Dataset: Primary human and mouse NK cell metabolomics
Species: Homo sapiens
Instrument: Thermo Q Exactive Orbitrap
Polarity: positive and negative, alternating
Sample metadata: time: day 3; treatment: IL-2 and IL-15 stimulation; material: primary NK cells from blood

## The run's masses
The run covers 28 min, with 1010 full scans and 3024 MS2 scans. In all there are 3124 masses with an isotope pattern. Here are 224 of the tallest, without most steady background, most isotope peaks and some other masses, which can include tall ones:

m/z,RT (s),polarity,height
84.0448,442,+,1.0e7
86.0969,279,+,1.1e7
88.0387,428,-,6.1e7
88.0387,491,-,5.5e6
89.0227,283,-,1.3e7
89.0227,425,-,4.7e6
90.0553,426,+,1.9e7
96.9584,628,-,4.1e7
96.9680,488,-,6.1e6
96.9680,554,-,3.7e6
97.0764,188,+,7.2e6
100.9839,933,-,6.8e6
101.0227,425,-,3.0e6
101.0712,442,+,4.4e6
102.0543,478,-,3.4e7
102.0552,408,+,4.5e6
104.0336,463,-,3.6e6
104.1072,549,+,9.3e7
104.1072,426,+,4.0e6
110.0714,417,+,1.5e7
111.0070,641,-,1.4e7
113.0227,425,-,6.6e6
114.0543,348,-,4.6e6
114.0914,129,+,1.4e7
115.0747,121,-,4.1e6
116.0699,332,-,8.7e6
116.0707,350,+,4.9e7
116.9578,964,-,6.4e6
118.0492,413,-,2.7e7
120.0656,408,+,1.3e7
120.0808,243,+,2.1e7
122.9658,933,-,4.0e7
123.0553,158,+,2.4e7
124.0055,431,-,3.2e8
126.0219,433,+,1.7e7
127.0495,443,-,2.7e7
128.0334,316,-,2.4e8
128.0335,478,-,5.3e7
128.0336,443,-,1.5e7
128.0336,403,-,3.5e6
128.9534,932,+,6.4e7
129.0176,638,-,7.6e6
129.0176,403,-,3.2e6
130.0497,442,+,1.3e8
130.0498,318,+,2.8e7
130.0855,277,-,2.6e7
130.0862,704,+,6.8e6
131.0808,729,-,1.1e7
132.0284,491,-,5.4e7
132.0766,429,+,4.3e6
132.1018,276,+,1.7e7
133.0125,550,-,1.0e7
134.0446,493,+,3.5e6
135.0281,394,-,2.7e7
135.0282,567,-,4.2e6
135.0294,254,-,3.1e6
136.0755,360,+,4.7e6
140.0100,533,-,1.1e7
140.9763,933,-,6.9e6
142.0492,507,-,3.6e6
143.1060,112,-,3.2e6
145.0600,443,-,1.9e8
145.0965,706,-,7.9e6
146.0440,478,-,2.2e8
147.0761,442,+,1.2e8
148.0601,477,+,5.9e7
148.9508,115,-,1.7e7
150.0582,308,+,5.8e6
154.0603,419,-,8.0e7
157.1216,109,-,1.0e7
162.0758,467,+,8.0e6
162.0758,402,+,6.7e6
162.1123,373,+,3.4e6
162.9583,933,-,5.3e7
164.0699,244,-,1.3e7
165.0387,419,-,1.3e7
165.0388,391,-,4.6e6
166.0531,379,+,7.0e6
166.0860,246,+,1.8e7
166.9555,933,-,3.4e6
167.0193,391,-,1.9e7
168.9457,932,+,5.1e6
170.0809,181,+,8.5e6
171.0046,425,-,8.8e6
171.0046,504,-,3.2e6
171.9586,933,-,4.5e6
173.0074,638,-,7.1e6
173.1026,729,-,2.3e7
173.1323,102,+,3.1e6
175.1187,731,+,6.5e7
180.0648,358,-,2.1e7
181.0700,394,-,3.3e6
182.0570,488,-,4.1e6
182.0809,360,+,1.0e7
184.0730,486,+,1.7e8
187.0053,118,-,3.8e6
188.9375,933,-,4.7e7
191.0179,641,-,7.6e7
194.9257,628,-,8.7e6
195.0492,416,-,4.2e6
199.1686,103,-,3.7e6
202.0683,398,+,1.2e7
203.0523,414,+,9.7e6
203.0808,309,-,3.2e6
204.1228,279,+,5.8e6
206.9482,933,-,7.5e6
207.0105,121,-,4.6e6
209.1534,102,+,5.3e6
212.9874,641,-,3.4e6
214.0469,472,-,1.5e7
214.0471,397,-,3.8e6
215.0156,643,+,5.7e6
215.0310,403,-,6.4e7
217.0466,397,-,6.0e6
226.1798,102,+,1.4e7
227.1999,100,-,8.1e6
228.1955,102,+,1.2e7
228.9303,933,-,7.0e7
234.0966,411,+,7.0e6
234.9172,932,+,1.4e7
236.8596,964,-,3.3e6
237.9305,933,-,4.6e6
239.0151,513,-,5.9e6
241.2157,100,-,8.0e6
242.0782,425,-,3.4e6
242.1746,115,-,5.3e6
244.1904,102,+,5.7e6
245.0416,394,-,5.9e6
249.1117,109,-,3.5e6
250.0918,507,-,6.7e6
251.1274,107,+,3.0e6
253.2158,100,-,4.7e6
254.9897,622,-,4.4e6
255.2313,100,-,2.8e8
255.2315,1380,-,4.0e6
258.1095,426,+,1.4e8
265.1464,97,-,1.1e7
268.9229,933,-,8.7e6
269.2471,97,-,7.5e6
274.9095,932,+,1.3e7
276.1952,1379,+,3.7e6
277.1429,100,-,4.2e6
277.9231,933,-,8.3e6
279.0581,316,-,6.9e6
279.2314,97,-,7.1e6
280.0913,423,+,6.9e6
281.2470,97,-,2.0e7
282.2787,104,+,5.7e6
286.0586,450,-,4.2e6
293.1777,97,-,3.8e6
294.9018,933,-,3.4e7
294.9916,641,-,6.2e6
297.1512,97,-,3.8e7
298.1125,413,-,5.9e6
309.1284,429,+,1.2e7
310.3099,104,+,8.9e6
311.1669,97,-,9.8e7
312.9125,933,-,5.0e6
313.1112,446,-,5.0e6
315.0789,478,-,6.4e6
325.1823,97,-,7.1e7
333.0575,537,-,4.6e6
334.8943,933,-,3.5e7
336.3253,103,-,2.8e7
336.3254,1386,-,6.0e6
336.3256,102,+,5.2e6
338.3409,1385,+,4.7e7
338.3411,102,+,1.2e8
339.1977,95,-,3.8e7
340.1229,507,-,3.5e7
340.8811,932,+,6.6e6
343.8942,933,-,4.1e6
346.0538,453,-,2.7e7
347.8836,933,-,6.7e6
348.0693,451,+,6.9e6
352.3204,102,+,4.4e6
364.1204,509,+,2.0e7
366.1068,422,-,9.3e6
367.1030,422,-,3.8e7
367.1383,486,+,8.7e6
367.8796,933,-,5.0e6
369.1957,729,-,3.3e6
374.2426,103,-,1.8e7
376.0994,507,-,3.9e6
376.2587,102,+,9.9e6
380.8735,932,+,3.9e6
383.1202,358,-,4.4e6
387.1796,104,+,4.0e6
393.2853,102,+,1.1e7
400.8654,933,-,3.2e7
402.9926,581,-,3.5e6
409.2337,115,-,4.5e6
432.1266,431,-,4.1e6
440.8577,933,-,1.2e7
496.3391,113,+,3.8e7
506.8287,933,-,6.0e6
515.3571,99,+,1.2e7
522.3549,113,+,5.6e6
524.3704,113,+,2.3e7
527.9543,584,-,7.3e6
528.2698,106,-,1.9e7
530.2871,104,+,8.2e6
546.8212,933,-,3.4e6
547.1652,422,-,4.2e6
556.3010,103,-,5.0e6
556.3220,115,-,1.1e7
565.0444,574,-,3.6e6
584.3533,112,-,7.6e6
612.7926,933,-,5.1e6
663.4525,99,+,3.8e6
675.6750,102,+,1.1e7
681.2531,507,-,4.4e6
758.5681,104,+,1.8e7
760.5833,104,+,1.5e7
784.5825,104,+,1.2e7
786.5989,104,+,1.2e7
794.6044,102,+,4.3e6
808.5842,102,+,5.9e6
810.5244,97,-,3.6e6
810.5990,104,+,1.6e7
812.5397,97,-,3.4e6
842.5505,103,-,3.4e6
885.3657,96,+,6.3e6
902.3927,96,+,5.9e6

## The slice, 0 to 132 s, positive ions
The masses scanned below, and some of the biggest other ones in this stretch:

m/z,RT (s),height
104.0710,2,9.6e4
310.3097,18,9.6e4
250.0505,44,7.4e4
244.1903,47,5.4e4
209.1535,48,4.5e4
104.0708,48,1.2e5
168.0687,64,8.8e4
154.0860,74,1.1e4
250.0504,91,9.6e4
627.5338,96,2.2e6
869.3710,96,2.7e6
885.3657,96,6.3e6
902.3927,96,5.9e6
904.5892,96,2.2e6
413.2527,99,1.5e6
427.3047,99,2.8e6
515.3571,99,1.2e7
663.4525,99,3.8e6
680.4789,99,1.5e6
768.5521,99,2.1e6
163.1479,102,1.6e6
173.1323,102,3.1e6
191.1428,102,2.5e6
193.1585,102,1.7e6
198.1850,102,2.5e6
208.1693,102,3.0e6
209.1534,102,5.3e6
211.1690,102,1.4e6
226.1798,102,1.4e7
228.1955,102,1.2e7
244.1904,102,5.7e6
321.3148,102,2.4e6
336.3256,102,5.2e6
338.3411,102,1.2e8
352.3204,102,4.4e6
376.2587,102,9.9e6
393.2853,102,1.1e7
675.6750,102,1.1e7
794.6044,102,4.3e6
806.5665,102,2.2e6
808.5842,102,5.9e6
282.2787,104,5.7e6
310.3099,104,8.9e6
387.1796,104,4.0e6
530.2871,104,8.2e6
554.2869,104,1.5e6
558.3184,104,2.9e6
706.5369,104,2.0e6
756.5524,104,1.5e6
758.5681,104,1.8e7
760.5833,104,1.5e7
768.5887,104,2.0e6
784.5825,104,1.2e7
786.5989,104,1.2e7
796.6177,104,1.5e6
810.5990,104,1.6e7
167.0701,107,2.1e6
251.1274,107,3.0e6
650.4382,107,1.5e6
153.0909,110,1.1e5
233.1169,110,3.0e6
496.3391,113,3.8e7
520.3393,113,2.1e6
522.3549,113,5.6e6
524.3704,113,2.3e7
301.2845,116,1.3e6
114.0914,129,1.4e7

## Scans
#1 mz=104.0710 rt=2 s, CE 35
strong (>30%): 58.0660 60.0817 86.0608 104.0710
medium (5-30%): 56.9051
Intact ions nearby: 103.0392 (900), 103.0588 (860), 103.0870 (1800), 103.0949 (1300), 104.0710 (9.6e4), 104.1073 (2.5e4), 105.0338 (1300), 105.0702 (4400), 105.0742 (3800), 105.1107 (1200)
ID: The ion is C4H10NO2+. (p = 1.00).
Peaks: 58.0660 C3H8N+; 60.0817 C3H10N+; 86.0608 C4H8NO+; 104.0710 precursor

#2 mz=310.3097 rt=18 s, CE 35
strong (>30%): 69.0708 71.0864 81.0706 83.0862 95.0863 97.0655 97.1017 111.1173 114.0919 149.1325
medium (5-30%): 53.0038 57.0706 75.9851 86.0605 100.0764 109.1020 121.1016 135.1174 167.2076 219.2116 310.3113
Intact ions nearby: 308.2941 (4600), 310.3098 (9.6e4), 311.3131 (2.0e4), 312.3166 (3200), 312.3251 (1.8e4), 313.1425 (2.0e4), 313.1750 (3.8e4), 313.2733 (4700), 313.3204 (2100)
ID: The ion is C20H40NO+. (p = 0.99).
Peaks: 57.0706 C4H9+; 69.0708 C5H9+; 71.0864 C5H11+; 81.0706 C6H9+; 83.0862 C6H11+; 86.0605 C4H8NO+; 95.0863 C7H11+; 97.0655 C6H9O+; 97.1017 C7H13+; 100.0764 C5H10NO+; 109.1020 C8H13+; 111.1173 C8H15+; 114.0919 C6H12NO+; 121.1016 C9H13+; 135.1174 C10H15+; 149.1325 C11H17+; 310.3113 precursor

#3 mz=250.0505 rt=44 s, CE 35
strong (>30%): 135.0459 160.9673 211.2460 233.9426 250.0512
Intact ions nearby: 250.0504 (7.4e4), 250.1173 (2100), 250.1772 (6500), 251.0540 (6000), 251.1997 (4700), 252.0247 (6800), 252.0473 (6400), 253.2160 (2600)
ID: The ion is C7H17KNO4S+. Another ion of the same compound would help confirm this. (p = 0.95).
Peaks: 160.9673 C3H6KO3S+; 250.0512 precursor

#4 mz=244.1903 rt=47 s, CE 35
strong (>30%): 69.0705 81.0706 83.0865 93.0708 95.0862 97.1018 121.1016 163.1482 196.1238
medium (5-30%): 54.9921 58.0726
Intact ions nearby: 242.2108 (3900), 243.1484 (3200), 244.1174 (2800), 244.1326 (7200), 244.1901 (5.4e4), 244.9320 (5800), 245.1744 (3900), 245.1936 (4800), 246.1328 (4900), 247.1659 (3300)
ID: The ion is C13H26NO3+. (p = 0.99).
Peaks: 69.0705 C5H9+; 81.0706 C6H9+; 83.0865 C6H11+; 93.0708 C7H9+; 95.0862 C7H11+; 97.1018 C7H13+; 121.1016 C9H13+; 163.1482 C12H19+

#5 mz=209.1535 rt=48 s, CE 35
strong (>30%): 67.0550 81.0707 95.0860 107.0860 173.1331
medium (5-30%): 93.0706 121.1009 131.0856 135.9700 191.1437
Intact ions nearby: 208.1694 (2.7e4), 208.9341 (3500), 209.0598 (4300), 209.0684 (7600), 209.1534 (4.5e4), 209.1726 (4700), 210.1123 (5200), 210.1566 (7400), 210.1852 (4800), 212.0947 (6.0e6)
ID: The ion is C13H21O2+. (p = 1.00).
Peaks: 67.0550 C5H7+; 81.0707 C6H9+; 93.0706 C7H9+; 95.0860 C7H11+; 107.0860 C8H11+; 121.1009 C9H13+; 131.0856 C10H11+; 173.1331 C13H17+; 191.1437 C13H19O+

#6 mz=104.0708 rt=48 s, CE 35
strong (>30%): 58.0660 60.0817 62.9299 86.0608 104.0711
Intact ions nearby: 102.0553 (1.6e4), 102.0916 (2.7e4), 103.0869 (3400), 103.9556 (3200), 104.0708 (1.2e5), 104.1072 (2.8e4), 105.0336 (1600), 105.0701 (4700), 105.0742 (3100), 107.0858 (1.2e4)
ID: Likely formula C4H9NO2 ([M+H]+, ion C4H10NO2+). (p = 0.97). Likely class: Carboxylic acids and derivatives.
Ranked candidates for C4H9NO2 [M+H]+: 3-aminoisobutanoic acid, CC(CN)C(=O)O (0.23); something else (0.77)
Peaks: 58.0660 C3H8N+; 60.0817 C3H10N+; 86.0608 C4H8NO+; 104.0711 precursor

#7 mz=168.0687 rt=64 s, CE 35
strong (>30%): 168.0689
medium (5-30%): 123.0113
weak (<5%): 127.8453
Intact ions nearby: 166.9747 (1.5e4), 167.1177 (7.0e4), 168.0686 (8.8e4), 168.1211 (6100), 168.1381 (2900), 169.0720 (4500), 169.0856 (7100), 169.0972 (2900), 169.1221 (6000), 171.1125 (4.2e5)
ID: The ion is C5H14NO3S+. Possibly formed in the source. (p = 0.90).
Peaks: 123.0113 C3H7O3S+; 168.0689 precursor

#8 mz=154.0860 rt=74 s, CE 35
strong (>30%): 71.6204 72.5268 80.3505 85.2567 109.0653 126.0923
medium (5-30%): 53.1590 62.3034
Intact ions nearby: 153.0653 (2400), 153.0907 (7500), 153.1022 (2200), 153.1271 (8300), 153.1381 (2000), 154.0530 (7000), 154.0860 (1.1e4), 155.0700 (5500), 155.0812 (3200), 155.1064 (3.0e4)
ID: Best ion formula, uncertain: C8H12NO2+. Another ion of the same compound would help confirm this.

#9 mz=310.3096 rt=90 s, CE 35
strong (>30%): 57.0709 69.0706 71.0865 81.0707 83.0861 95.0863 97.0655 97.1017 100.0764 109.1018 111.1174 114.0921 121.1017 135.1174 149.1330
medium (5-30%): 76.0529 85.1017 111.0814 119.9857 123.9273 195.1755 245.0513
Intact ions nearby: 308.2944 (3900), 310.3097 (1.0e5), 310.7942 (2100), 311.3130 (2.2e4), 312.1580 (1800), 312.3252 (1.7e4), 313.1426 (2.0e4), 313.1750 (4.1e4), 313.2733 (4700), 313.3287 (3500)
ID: Likely formula C20H39NO ([M+H]+, ion C20H40NO+). (p = 0.77). Likely class: Fatty Acyls.
Peaks: 57.0709 C4H9+; 69.0706 C5H9+; 71.0865 C5H11+; 81.0707 C6H9+; 83.0861 C6H11+; 85.1017 C6H13+; 95.0863 C7H11+; 97.0655 C6H9O+; 97.1017 C7H13+; 100.0764 C5H10NO+; 109.1018 C8H13+; 111.0814 C7H11O+; 111.1174 C8H15+; 114.0921 C6H12NO+; 121.1017 C9H13+; 135.1174 C10H15+; 149.1330 C11H17+; 195.1755 C13H23O+

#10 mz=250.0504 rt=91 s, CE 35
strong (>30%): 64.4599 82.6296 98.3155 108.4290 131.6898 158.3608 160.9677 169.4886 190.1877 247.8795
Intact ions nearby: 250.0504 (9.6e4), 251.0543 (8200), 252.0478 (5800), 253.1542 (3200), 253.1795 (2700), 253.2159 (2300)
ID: The ion is C7H17KNO4S+. Another ion of the same compound would help confirm this. Some main peaks are unassigned, so the spectrum may be mixed.

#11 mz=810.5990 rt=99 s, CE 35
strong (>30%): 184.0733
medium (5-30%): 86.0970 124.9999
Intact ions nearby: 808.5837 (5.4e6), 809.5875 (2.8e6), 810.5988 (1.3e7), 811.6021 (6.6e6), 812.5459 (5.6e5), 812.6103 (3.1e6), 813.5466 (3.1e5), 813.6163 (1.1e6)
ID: Lipid: PC 38:4 (C46H84NO8P, [M+H]+).
Peaks: 86.0970 C5H12N+; 124.9999 C2H6O4P+; 184.0733 C5H15NO4P+

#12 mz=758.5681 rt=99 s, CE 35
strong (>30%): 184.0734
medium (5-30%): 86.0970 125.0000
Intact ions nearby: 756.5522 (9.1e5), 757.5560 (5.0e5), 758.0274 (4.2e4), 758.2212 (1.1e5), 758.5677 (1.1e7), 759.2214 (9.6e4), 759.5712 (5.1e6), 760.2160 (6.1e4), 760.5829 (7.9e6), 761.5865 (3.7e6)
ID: phosphatidylcholine; PC 34:2; C42H80NO8P; [M+H]+. Only the total of carbons and double bonds is known.
Peaks: 86.0970 C5H12N+; 125.0000 C2H6O4P+; 184.0734 C5H15NO4P+

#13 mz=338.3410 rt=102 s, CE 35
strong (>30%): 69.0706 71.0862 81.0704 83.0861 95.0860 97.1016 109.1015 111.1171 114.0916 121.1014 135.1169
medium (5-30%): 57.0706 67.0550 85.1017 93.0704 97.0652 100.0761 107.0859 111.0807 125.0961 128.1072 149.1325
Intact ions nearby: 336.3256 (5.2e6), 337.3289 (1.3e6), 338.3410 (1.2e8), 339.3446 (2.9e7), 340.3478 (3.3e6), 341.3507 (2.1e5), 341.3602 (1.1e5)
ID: The ion is C22H44NO+. (p = 1.00). Likely class: Fatty Acyls.
Peaks: 57.0706 C4H9+; 67.0550 C5H7+; 69.0706 C5H9+; 71.0862 C5H11+; 81.0704 C6H9+; 83.0861 C6H11+; 85.1017 C6H13+; 93.0704 C7H9+; 95.0860 C7H11+; 97.0652 C6H9O+; 97.1016 C7H13+; 100.0761 C5H10NO+; 107.0859 C8H11+; 109.1015 C8H13+; 111.0807 C7H11O+; 111.1171 C8H15+; 114.0916 C6H12NO+; 121.1014 C9H13+; 125.0961 C8H13O+; 128.1072 C7H14NO+; 135.1169 C10H15+; 149.1325 C11H17+

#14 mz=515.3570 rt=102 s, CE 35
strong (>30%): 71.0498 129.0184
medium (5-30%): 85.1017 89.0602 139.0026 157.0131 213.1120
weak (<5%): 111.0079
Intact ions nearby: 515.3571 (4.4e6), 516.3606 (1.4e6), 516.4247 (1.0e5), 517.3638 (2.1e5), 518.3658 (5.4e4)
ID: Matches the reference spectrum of Butyryl trihexyl citrate. Formula C28H50O8, ion [M+H]+, structure CCCCCCOC(=O)CC(CC(=O)OCCCCCC)(OC(=O)CCC)C(=O)OCCCCCC.
Peaks: 71.0498 C4H7O+; 85.1017 C6H13+; 111.0079 C5H3O3+; 129.0184 C5H5O4+; 157.0131 C6H5O5+; 213.1120 C11H17O4+

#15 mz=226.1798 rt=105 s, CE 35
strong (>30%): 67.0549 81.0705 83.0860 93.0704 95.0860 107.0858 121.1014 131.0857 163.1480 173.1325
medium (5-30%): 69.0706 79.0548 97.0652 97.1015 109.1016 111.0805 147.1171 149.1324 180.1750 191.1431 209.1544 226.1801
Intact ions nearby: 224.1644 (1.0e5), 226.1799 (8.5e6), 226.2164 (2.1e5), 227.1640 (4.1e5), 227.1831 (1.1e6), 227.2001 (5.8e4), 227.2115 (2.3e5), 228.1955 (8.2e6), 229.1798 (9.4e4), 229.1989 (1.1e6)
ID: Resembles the [M+H-H2O]+ spectrum of Brassylic acid (O=C(O)CCCCCCCCCCCC(=O)O, m/z 227.1642); the precursor differs by +HN -O. 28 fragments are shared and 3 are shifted. That gives C13H24NO2+. Probably O replaced by NH (such as acid to amide); the site is not known. The scaffold is a hypothesis.
Peaks: 79.0548 C6H7+; 81.0705 C6H9+; 83.0860 C6H11+; 93.0704 C7H9+; 95.0860 C7H11+; 97.0652 C6H9O+; 97.1015 C7H13+; 107.0858 C8H11+; 109.1016 C8H13+; 111.0805 C7H11O+; 121.1014 C9H13+; 131.0857 C10H11+; 147.1171 C11H15+; 149.1324 C11H17+; 163.1480 C12H19+; 173.1325 C13H17+; 180.1750 C12H22N+; 191.1431 C13H19O+; 209.1544 C13H21O2+; 226.1801 precursor

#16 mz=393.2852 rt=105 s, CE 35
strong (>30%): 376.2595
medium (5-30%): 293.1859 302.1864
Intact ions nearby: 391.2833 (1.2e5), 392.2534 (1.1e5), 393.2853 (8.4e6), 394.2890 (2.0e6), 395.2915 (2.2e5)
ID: Tentatively CC(C)(C)C(=O)Nc1cc(NC(=O)C(C)(C)C)cc(NC(=O)C(C)(C)C)c1 (C21H33N3O3, [M+NH4]+). (p = 0.65).
Ranked candidates for C21H33N3O3 [M+NH4]+: CC(C)(C)C(=O)Nc1cc(NC(=O)C(C)(C)C)cc(NC(=O)C(C)(C)C)c1 (0.65); N-[3,5-bis(2-methylbutanoylamino)phenyl]-2-methylbutanamide, CCC(C)C(=O)Nc1cc(NC(=O)C(C)CC)cc(NC(=O)C(C)CC)c1 (0.05); something else (0.30)
Peaks: 293.1859 C16H25N2O3+; 376.2595 C21H34N3O3+

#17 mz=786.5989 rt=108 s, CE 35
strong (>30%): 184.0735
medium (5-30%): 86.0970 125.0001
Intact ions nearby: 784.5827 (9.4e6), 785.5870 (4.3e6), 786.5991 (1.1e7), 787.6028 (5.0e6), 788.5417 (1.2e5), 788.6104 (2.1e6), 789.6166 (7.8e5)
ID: Lipid: PC 36:2 (C44H84NO8P, [M+H]+).
Peaks: 86.0970 C5H12N+; 125.0001 C2H6O4P+; 184.0735 C5H15NO4P+

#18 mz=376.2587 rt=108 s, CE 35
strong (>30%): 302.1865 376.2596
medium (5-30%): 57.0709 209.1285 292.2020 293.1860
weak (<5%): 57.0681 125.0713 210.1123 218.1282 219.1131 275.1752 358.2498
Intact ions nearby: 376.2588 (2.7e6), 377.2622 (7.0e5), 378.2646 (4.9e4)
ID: Comes out with scan 16, and together they fit one molecule, C21H33N3O3, as [M+NH4]+ there and [M+H]+ here. That would make the ion C21H34N3O3+.
Peaks: 57.0709 C4H9+; 209.1285 C11H17N2O2+; 210.1123 C11H16NO3+; 218.1282 C12H16N3O+; 219.1131 C12H15N2O2+; 275.1752 C16H23N2O2+; 292.2020 C16H26N3O2+; 293.1860 C16H25N2O3+; 302.1865 C17H24N3O2+; 358.2498 C21H32N3O2+; 376.2596 precursor

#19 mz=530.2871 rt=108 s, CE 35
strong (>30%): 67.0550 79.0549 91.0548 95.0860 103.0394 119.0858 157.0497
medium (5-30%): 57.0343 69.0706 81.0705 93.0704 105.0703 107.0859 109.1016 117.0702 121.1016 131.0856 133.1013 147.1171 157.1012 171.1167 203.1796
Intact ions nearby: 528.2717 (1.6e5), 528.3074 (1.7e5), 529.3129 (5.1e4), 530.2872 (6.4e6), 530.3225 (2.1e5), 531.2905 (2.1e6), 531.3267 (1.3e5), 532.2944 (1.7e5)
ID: The ion is C26H45NO8P+. (p = 0.98).
Peaks: 57.0343 C3H5O+; 67.0550 C5H7+; 69.0706 C5H9+; 79.0549 C6H7+; 81.0705 C6H9+; 91.0548 C7H7+; 93.0704 C7H9+; 95.0860 C7H11+; 103.0394 C4H7O3+; 105.0703 C8H9+; 107.0859 C8H11+; 109.1016 C8H13+; 117.0702 C9H9+; 119.0858 C9H11+; 121.1016 C9H13+; 131.0856 C10H11+; 133.1013 C10H13+; 147.1171 C11H15+; 157.0497 C7H9O4+; 157.1012 C12H13+; 171.1167 C13H15+; 203.1796 C15H23+

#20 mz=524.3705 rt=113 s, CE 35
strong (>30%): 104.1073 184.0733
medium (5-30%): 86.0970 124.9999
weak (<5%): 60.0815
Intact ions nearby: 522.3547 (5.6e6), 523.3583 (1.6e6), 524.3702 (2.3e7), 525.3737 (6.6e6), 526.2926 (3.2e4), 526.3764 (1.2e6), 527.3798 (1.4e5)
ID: Fragments are those of a lysophosphatidylcholine. Mass fits LPC 18:0, C26H54NO7P, as [M+H]+.
Peaks: 60.0815 C3H10N+; 86.0970 C5H12N+; 104.1073 C5H14NO+; 124.9999 C2H6O4P+; 184.0733 C5H15NO4P+

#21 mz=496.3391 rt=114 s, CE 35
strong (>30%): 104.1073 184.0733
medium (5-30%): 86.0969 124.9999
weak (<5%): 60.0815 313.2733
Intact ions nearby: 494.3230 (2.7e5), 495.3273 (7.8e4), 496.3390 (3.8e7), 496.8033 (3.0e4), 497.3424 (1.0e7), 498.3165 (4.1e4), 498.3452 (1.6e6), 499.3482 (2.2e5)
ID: Level 3: LPC 16:0 | C24H50NO7P | [M+H]+. The spectrum gives chain length, not branching or attachment site.
Peaks: 60.0815 C3H10N+; 86.0969 C5H12N+; 104.1073 C5H14NO+; 124.9999 C2H6O4P+; 184.0733 C5H15NO4P+

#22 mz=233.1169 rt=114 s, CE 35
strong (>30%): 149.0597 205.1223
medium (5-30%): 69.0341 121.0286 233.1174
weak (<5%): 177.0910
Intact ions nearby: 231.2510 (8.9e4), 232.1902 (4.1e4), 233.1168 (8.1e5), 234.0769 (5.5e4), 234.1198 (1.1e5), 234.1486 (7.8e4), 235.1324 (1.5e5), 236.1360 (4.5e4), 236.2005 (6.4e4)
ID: The ion is C14H17O3+. (p = 1.00).
Peaks: 69.0341 C4H5O+; 121.0286 C7H5O2+; 149.0597 C9H9O2+; 205.1223 C13H17O2+; 233.1174 precursor

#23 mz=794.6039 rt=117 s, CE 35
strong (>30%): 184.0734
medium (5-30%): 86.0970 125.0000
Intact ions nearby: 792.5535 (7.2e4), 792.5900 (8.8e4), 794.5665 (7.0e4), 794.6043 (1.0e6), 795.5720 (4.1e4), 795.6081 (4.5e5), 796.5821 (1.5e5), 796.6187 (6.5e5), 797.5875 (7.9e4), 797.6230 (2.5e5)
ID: ether phosphatidylcholine; PC O-38:5; C46H84NO7P; [M+H]+.
Peaks: 86.0970 C5H12N+; 125.0000 C2H6O4P+; 184.0734 C5H15NO4P+

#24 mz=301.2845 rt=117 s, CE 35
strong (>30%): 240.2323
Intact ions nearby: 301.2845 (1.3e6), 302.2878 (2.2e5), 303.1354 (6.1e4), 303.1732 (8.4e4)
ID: The ion is C17H37N2O2+. (p = 0.97).
Ranked candidates for C17H36N2O2 [M+H]+: lauramidopropyl dimethylamine oxide, CCCCCCCCCCCC(=O)NCCC[N+](C)(C)[O-] (0.22); something else (0.78)
Peaks: 240.2323 C15H30NO+

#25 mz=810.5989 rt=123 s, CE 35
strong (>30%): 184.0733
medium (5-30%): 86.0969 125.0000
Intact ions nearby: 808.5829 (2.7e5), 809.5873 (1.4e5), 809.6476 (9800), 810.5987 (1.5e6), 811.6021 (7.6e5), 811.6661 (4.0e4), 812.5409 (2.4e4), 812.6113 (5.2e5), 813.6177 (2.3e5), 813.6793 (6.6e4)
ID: Fragments are those of a phosphatidylcholine. Mass fits PC 38:4, C46H84NO8P, as [M+H]+.
Peaks: 86.0969 C5H12N+; 125.0000 C2H6O4P+; 184.0733 C5H15NO4P+

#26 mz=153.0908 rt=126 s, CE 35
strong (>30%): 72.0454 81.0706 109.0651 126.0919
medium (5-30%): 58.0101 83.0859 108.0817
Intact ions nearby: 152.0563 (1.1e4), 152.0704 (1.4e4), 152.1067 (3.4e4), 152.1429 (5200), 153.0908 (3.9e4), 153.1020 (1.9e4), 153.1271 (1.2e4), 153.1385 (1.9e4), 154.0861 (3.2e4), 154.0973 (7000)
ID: Best ion formula, uncertain: C9H13O2+. Some main peaks are unassigned, so the spectrum may be mixed. The spectrum may be mixed.

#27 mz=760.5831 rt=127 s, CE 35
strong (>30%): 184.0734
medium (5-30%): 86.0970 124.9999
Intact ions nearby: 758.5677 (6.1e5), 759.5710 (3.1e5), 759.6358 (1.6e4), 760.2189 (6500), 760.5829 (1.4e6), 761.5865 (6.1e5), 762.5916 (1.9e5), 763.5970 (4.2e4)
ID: [M+H]+ of PC 34:1, C42H82NO8P (rule-based lipid annotation).
Peaks: 86.0970 C5H12N+; 124.9999 C2H6O4P+; 184.0734 C5H15NO4P+

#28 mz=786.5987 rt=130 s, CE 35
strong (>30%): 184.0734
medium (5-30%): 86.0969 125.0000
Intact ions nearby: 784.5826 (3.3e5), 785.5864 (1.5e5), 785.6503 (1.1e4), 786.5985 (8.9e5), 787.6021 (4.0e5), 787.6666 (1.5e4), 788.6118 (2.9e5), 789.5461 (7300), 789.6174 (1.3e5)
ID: Level 3: PC 36:2 | C44H84NO8P | [M+H]+.
Peaks: 86.0969 C5H12N+; 125.0000 C2H6O4P+; 184.0734 C5H15NO4P+

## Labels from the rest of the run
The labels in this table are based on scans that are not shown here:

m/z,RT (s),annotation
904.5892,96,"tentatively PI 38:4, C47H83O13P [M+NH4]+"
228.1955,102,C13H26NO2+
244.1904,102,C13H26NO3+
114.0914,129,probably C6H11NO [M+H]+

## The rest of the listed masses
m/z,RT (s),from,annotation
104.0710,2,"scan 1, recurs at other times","C4H10NO2+ (perhaps background, or a peak's tail)"
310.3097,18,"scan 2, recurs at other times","C20H40NO+ (perhaps background, or a peak's tail)"
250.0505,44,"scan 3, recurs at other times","probably C7H17KNO4S+ (perhaps background, or a peak's tail)"
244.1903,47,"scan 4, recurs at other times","C13H26NO3+ (perhaps background, or a peak's tail)"
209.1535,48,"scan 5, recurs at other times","C13H21O2+ (perhaps background, or a peak's tail)"
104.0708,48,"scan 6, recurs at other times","probably C4H9NO2 [M+H]+ (perhaps background, or a peak's tail)"
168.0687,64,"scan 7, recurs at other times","probably C5H14NO3S+ (perhaps background, or a peak's tail)"
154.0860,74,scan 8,tentatively C8H12NO2+
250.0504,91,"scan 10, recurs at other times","probably C7H17KNO4S+ (the spectrum may be mixed) (perhaps background, or a peak's tail)"
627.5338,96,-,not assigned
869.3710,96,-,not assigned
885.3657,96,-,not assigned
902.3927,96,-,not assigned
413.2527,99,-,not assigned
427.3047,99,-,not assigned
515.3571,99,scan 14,"putatively Butyryl trihexyl citrate, C28H50O8 [M+H]+, usually a lab contaminant"
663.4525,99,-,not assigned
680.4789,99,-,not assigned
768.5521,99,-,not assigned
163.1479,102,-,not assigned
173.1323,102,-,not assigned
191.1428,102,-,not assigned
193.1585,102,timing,probably [M+H-H2O]+ of the molecule that gives 228.1955 (C13H22O2)
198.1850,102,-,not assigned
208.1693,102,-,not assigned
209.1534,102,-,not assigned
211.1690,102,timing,probably [M+H]+ of the molecule that gives 228.1955 (C13H22O2)
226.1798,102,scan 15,C13H24NO2+
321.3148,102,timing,probably [M+H-NH3]+ of the molecule that gives 338.3411 (C22H43NO)
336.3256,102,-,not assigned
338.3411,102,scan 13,"C22H44NO+, which with 675.6750 and 321.3148 fits [M+H]+ of C22H43NO"
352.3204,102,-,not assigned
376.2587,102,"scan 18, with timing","probably [M+H]+ of the molecule that gives 393.2853 (C21H33N3O3), usually a lab contaminant"
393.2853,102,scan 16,"tentatively CC(C)(C)C(=O)Nc1cc(NC(=O)C(C)(C)C)cc(NC(=O)C(C)(C)C)c1, C21H33N3O3 [M+NH4]+, usually a lab contaminant"
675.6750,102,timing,probably [2M+H]+ of the molecule that gives 338.3411 (C22H43NO)
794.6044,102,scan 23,"PC O-38:5, C46H84NO7P [M+H]+"
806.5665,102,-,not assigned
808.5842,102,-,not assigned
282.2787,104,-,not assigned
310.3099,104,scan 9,probably C20H39NO [M+H]+
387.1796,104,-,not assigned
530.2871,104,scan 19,C26H45NO8P+
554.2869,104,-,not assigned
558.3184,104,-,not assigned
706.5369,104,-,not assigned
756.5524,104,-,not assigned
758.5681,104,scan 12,"PC 34:2, C42H80NO8P [M+H]+"
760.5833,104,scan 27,"PC 34:1, C42H82NO8P [M+H]+"
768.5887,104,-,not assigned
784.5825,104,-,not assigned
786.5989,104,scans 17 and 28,"PC 36:2, C44H84NO8P [M+H]+"
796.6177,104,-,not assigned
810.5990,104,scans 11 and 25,"PC 38:4, C46H84NO8P [M+H]+"
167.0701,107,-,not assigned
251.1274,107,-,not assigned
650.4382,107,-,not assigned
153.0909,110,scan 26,tentatively C9H13O2+ (the spectrum may be mixed)
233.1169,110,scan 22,C14H17O3+
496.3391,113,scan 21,"LPC 16:0, C24H50NO7P [M+H]+"
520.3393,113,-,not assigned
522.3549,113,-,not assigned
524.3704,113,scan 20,"LPC 18:0, C26H54NO7P [M+H]+"
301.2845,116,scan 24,C17H37N2O2+

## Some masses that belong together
- At 102 s, 2 masses probably come from one molecule, tentatively CC(C)(C)C(=O)Nc1cc(NC(=O)C(C)(C)C)cc(NC(=O)C(C)(C)C)c1 (C21H33N3O3), usually a lab contaminant: 393.2853 [M+NH4]+ and 376.2587 [M+H]+.
- At 102 s, 3 masses probably come from one molecule, C22H43NO: 338.3411 [M+H]+, 675.6750 [2M+H]+ and 321.3148 [M+H-NH3]+.
- At 102 s, 3 masses probably come from one molecule, C13H22O2: 228.1955 [M+NH4]+, 211.1690 [M+H]+ and 193.1585 [M+H-H2O]+.